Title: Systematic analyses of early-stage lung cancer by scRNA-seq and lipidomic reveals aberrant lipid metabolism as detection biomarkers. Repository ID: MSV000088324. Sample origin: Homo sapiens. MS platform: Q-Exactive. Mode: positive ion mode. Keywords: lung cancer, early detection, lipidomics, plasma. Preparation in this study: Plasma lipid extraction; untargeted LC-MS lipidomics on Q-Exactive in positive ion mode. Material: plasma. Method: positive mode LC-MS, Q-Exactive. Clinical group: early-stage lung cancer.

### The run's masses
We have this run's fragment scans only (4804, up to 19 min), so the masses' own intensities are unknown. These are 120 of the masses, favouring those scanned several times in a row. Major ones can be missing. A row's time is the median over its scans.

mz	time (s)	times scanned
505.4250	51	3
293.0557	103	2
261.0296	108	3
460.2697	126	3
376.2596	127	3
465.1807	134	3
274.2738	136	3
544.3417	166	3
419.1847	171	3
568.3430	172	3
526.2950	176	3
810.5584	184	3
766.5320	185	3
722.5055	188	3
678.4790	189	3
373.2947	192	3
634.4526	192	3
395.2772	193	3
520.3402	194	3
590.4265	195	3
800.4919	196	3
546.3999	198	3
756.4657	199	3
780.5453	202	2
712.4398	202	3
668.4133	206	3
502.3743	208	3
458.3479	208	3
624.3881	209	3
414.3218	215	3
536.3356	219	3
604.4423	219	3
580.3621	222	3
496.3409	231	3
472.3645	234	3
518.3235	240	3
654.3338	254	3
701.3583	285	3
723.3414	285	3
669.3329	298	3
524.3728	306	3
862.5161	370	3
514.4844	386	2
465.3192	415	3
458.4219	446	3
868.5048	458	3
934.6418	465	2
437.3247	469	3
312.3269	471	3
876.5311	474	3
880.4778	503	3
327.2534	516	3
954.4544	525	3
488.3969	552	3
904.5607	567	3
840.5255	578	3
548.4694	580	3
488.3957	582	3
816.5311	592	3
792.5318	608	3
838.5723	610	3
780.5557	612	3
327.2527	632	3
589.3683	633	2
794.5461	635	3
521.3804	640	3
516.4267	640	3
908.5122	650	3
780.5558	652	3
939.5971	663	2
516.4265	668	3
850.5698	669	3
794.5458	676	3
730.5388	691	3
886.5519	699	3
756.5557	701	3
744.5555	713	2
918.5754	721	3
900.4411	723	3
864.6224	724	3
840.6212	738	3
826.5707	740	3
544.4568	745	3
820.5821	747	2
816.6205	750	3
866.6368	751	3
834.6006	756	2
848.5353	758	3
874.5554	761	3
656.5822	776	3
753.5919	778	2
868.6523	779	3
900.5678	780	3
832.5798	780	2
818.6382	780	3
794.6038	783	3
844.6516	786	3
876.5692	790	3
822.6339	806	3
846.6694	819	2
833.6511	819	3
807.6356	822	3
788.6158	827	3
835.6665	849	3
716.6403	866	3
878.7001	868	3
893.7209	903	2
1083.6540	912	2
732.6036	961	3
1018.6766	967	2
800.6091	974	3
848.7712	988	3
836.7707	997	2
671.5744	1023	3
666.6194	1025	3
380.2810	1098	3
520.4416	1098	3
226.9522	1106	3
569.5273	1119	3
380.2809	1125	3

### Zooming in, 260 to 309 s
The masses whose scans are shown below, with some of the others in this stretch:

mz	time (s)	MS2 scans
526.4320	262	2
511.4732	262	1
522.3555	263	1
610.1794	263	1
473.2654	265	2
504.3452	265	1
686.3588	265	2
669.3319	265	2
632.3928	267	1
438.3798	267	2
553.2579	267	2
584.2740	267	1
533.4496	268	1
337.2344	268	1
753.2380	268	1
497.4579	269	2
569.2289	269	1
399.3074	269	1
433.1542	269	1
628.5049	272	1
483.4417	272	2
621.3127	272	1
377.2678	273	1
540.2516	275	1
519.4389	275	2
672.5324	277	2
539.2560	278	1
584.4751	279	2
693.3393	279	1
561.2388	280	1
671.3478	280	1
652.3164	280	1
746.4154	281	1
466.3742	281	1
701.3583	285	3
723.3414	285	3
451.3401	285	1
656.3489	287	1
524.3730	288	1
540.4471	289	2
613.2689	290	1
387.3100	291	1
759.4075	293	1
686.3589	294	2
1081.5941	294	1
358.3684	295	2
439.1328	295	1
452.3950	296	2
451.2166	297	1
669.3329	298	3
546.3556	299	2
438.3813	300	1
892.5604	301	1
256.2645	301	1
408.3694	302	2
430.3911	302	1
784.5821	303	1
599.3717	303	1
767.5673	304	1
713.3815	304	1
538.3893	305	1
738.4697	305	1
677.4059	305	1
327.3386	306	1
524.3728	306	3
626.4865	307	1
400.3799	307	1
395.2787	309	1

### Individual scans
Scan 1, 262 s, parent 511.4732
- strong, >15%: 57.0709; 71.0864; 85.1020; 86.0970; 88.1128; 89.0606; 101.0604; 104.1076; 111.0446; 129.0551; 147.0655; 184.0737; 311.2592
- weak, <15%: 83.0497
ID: Fragments with one fitting formula: 104.1076 C5H14NO+, 89.0606 C4H9O2+, 88.1128 C5H14N+, 86.0970 C5H12N+, 85.1020 C6H13+, 71.0864 C5H11+, 57.0709 C4H9+.

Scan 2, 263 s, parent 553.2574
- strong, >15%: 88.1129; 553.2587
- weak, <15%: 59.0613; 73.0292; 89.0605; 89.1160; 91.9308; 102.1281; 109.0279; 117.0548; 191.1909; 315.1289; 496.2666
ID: Fragments with one fitting formula: 117.0548 C5H9O3+, 88.1129 C5H14N+.

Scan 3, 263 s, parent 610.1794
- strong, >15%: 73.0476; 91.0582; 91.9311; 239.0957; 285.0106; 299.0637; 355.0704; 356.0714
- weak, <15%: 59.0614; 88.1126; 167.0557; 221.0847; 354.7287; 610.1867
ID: Reads as siloxane background ion. (p = 0.95)

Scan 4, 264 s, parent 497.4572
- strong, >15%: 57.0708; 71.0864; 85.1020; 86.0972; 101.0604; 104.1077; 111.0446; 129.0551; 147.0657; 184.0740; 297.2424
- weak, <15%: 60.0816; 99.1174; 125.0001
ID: Fragments with one fitting formula: 104.1077 C5H14NO+, 99.1174 C7H15+, 86.0972 C5H12N+, 85.1020 C6H13+, 71.0864 C5H11+, 60.0816 C3H10N+, 57.0708 C4H9+.

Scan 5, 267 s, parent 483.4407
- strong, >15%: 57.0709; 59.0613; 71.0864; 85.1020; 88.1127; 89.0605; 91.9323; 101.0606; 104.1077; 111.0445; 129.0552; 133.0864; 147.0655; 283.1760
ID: Fragments with one fitting formula: 104.1077 C5H14NO+, 89.0605 C4H9O2+, 88.1127 C5H14N+, 85.1020 C6H13+, 71.0864 C5H11+, 59.0613 C2H7N2+, 57.0709 C4H9+.

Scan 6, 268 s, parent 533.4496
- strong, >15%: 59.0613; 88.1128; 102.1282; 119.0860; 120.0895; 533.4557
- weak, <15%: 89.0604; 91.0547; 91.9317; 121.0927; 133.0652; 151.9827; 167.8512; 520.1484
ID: Fragments with one fitting formula: 119.0860 C9H11+, 102.1282 C6H16N+, 88.1128 C5H14N+, 59.0613 C2H7N2+.

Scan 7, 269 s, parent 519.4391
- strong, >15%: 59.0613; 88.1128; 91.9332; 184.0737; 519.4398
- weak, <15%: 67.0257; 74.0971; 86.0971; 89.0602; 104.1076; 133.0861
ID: Fragments with one fitting formula: 104.1076 C5H14NO+, 89.0602 C4H9O2+, 88.1128 C5H14N+, 86.0971 C5H12N+, 74.0971 C4H12N+, 59.0613 C2H7N2+.

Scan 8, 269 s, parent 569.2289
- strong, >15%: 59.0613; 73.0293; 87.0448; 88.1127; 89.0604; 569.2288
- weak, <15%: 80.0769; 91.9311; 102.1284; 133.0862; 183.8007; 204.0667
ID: Fragments with one fitting formula: 102.1284 C6H16N+, 89.0604 C4H9O2+, 88.1127 C5H14N+, 87.0448 C4H7O2+, 73.0293 C3H5O2+, 59.0613 C2H7N2+.

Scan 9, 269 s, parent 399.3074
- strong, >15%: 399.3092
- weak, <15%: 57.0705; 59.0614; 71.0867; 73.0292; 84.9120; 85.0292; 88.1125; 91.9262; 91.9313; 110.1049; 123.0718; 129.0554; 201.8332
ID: Composition C21H44NaO5+; not identified further. Another ion of the same compound would help confirm this.

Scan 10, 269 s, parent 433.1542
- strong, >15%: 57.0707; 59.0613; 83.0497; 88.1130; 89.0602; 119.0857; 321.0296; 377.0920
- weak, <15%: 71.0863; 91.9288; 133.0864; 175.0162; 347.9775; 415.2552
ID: Candidate ion formulas, none certain: C21H26N2O6P+ 0.09. Losses from the precursor: C4H8 to 377.0920. Fragments with one fitting formula: 119.0857 C9H11+, 89.0602 C4H9O2+, 88.1130 C5H14N+, 71.0863 C5H11+, 59.0613 C2H7N2+, 57.0707 C4H9+.

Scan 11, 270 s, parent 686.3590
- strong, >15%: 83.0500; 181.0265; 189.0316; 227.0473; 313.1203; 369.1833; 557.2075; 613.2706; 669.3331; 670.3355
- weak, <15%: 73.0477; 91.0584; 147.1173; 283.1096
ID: Likely formula C34H54O9P2 ([M+NH4]+, ion C34H58NO9P2+). (p = 0.78).
Peaks:
  669.3331 = C34H55O9P2+ loss of NH3
  613.2706 = C30H47O9P2+ loss of C4H11N
  557.2075 = C26H39O9P2+
  369.1833 = C19H30O5P+
  313.1203 = C15H22O5P+
  283.1096 = C14H20O4P+
  227.0473 = C10H12O4P+
  189.0316 = C7H10O4P+
  181.0265 = C5H10O5P+
  147.1173 = C11H15+
  83.0500 = C5H7O+

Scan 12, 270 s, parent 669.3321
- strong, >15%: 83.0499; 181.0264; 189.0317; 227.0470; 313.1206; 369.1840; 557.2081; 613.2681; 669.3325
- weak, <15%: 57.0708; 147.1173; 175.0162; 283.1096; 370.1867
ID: Appears at about the same time as scan 11, and together they fit one molecule, C34H54O9P2, as [M+NH4]+ there and [M+H]+ here. So this ion is probably C34H55O9P2+.
Possible structures for C34H54O9P2 [M+H]+ (probability):
  COP(=O)(OCC1(CO)COP(=O)(Oc2ccc(C(C)(C)C)cc2C(C)(C)C)OC1)Oc1ccc(C(C)(C)C)cc1C(C)(C)C (in silico) 0.19
  none of these 0.81
Peaks:
  669.3325 = C34H55O9P2+ (precursor)
  613.2681 = C30H47O9P2+ loss of C4H8
  557.2081 = C26H39O9P2+
  369.1840 = C19H30O5P+
  313.1206 = C15H22O5P+
  283.1096 = C14H20O4P+
  227.0470 = C10H12O4P+
  189.0317 = C7H10O4P+
  181.0264 = C5H10O5P+
  175.0162 = C6H8O4P+
  147.1173 = C11H15+
  83.0499 = C5H7O+
  57.0708 = C4H9+

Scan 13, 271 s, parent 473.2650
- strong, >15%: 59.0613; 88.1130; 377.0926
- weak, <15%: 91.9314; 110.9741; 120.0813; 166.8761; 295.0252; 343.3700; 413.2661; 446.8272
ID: Candidate ion formulas, none certain: C26H37N2O6+ 0.09. Fragments with one fitting formula: 88.1130 C5H14N+, 59.0613 C2H7N2+.

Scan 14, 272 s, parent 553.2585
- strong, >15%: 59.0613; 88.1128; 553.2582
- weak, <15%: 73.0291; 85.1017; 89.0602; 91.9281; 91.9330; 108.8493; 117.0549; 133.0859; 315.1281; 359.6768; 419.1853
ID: Fragments with one fitting formula: 117.0549 C5H9O3+, 89.0602 C4H9O2+, 88.1128 C5H14N+, 85.1017 C6H13+, 73.0291 C3H5O2+, 59.0613 C2H7N2+.

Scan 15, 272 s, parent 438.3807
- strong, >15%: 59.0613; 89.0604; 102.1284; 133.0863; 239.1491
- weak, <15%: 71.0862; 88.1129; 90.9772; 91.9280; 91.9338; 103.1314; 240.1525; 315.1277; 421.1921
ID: Tentative composition C23H52NO6+. (p = 0.76). Class: Organooxygen compounds.
Peaks:
  239.1491 = C10H23O6+

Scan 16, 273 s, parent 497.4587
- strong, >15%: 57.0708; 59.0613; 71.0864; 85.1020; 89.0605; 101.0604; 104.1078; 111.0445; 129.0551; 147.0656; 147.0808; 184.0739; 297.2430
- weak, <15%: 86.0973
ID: Fragments with one fitting formula: 104.1078 C5H14NO+, 89.0605 C4H9O2+, 86.0973 C5H12N+, 85.1020 C6H13+, 71.0864 C5H11+, 59.0613 C2H7N2+, 57.0708 C4H9+.

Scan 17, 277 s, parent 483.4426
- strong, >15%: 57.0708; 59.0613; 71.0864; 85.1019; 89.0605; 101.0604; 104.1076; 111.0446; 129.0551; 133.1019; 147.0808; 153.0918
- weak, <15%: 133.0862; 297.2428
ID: Tentative composition C30H59O4+. (p = 0.53).
Peaks:
  297.2428 = C18H33O3+
  153.0918 = C9H13O2+
  147.0808 = C10H11O+
  133.1019 = C10H13+
  129.0551 = C6H9O3+
  111.0446 = C6H7O2+
  101.0604 = C5H9O2+
  85.1019 = C6H13+
  71.0864 = C5H11+
  57.0708 = C4H9+

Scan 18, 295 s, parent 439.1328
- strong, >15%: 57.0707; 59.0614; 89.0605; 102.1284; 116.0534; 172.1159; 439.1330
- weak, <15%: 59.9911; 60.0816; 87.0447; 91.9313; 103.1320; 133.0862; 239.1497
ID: Fragments with one fitting formula: 102.1284 C6H16N+, 89.0605 C4H9O2+, 59.0614 C2H7N2+, 57.0707 C4H9+.

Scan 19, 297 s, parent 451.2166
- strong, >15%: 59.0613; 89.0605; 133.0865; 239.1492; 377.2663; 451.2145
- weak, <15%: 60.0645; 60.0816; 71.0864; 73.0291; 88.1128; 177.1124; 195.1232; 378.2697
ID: Fragments with one fitting formula: 89.0605 C4H9O2+, 88.1128 C5H14N+, 73.0291 C3H5O2+, 71.0864 C5H11+, 59.0613 C2H7N2+.

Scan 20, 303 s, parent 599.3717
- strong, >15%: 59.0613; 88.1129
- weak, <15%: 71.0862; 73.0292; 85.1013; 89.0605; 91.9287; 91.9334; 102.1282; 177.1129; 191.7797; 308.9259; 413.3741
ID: Fragments with one fitting formula: 102.1282 C6H16N+, 89.0605 C4H9O2+, 88.1129 C5H14N+, 73.0292 C3H5O2+, 59.0613 C2H7N2+.

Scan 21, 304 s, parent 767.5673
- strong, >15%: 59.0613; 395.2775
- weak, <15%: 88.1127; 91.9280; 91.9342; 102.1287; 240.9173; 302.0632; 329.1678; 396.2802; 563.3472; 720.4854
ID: Fragments with one fitting formula: 88.1127 C5H14N+, 59.0613 C2H7N2+.

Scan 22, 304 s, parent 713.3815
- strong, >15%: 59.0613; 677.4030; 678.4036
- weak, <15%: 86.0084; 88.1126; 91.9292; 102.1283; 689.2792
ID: Fragments with one fitting formula: 88.1126 C5H14N+, 59.0613 C2H7N2+.

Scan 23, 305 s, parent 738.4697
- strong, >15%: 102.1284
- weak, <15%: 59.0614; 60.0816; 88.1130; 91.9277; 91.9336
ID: Fragments with one fitting formula: 102.1284 C6H16N+, 88.1130 C5H14N+, 59.0614 C2H7N2+.

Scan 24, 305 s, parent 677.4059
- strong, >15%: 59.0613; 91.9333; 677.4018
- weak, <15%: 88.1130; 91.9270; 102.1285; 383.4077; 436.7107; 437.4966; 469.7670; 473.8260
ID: Fragments with one fitting formula: 102.1285 C6H16N+, 88.1130 C5H14N+, 59.0613 C2H7N2+.

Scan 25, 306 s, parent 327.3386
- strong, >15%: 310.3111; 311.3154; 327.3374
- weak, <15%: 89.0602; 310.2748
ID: Likely formula C20H42N2O ([M+H]+, ion C20H43N2O+). (p = 0.98).
Peaks:
  327.3374 = C20H43N2O+ (precursor)
  310.3111 = C20H40NO+ loss of NH3

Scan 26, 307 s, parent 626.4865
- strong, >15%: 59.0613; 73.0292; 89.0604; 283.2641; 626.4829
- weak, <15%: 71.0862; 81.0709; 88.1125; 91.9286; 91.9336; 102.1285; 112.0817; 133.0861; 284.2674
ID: [M+NH4]+ of C32H64O10; a weak lead is CCCCCCCCCCCCCCCC(=O)OCCOCCOCCOCCOCCOCCOCCOCCO or something close to it. (p = 0.62). Class: Fatty Acyls.
Peaks:
  626.4829 = C32H68NO10+ (precursor)
  283.2641 = C18H35O2+
  133.0861 = C6H13O3+
  89.0604 = C4H9O2+
  73.0292 = C3H5O2+
  71.0862 = C5H11+

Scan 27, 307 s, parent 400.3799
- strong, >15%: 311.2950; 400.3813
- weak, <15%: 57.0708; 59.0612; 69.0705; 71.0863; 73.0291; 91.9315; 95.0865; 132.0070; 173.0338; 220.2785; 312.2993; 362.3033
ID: Likely formula C24H50NO3 ([M]+, ion C24H50NO3+). This scan alone may not settle the call. (p = 0.77).
Possible structures for C24H50NO3 [M]+ (probability):
  2-hydroxyethyl-dimethyl-(2-octadecanoyloxyethyl)azanium, CCCCCCCCCCCCCCCCCC(=O)OCC[N+](C)(C)CCO 0.44
  none of these 0.56
Peaks:
  400.3813 = C24H50NO3+ (precursor)
  311.2950 = C20H39O2+ loss of C4H11NO
  73.0291 = C3H5O2+
  71.0863 = C5H11+
  57.0708 = C4H9+

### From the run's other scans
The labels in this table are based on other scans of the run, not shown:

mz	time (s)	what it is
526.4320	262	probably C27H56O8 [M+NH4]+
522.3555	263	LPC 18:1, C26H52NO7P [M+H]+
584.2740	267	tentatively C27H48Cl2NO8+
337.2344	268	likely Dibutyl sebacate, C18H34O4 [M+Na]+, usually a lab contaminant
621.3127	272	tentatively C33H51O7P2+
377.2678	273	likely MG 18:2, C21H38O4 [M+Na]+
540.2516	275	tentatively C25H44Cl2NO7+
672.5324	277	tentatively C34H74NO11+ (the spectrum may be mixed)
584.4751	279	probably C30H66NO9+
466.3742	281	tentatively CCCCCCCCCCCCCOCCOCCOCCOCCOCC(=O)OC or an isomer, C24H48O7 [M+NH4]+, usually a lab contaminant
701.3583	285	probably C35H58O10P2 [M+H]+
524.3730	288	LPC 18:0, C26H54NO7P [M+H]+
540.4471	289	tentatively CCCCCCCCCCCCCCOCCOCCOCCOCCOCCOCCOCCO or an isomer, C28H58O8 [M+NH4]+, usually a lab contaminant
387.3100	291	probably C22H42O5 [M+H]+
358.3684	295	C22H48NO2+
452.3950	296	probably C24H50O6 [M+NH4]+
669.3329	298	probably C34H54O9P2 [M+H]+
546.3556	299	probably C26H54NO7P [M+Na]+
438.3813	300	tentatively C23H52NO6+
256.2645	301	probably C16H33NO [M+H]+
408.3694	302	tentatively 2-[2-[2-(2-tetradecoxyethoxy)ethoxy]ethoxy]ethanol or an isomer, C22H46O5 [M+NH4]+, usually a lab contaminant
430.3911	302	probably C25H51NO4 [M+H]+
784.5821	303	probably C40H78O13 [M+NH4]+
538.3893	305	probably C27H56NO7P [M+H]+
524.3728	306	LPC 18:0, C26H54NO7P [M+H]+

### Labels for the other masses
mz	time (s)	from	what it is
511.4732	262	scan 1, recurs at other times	unknown (perhaps background, or a peak's tail)
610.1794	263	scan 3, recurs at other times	probably a siloxane background ion (perhaps background, or a peak's tail)
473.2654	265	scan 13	unknown
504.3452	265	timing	probably [M+H-H2O]+ of the molecule that gives 522.3555 (LPC 18:1)
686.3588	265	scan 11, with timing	probably [M+NH4]+ of the molecule that gives 669.3319 (C34H54O9P2)
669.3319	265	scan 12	probably C34H54O9P2 [M+H]+
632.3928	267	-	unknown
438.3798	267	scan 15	tentatively C23H52NO6+
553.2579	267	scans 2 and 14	unknown
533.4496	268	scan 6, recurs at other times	unknown (perhaps background, or a peak's tail)
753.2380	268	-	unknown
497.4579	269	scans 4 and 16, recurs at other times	unknown (perhaps background, or a peak's tail)
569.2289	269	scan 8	unknown
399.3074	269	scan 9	probably C21H44NaO5+
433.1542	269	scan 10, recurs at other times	unknown (perhaps background, or a peak's tail)
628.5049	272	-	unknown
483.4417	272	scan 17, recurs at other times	tentatively C30H59O4+ (perhaps background, or a peak's tail)
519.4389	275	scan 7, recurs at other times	unknown (perhaps background, or a peak's tail)
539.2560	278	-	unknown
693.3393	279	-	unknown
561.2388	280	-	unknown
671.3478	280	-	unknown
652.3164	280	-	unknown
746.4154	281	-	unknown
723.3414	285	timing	probably [M+Na]+ of the molecule that gives 701.3583 (C35H58O10P2)
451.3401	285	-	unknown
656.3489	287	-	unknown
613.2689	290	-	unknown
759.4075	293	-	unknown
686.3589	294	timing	probably [M+NH4]+ of the molecule that gives 669.3329 (C34H54O9P2)
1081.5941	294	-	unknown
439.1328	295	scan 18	unknown
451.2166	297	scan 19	unknown
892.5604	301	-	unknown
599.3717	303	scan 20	unknown
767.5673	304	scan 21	unknown
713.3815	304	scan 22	unknown
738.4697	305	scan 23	unknown
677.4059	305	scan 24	unknown
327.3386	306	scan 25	probably C20H42N2O [M+H]+
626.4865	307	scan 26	tentatively CCCCCCCCCCCCCCCC(=O)OCCOCCOCCOCCOCCOCCOCCOCCO or an isomer, C32H64O10 [M+NH4]+, usually a lab contaminant
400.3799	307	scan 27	probably C24H50NO3 [M]+
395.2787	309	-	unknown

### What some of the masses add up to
- At 263 s, 2 masses probably come from one molecule, LPC 18:1 (C26H52NO7P): 522.3555 [M+H]+ and 504.3452 [M+H-H2O]+.
- At 265 s, 2 masses probably come from one molecule, C34H54O9P2: 669.3319 [M+H]+ and 686.3588 [M+NH4]+.
- At 285 s, 2 masses probably come from one molecule, C35H58O10P2: 701.3583 [M+H]+ and 723.3414 [M+Na]+.
- At 298 s, 2 masses probably come from one molecule, C34H54O9P2: 669.3329 [M+H]+ and 686.3589 [M+NH4]+.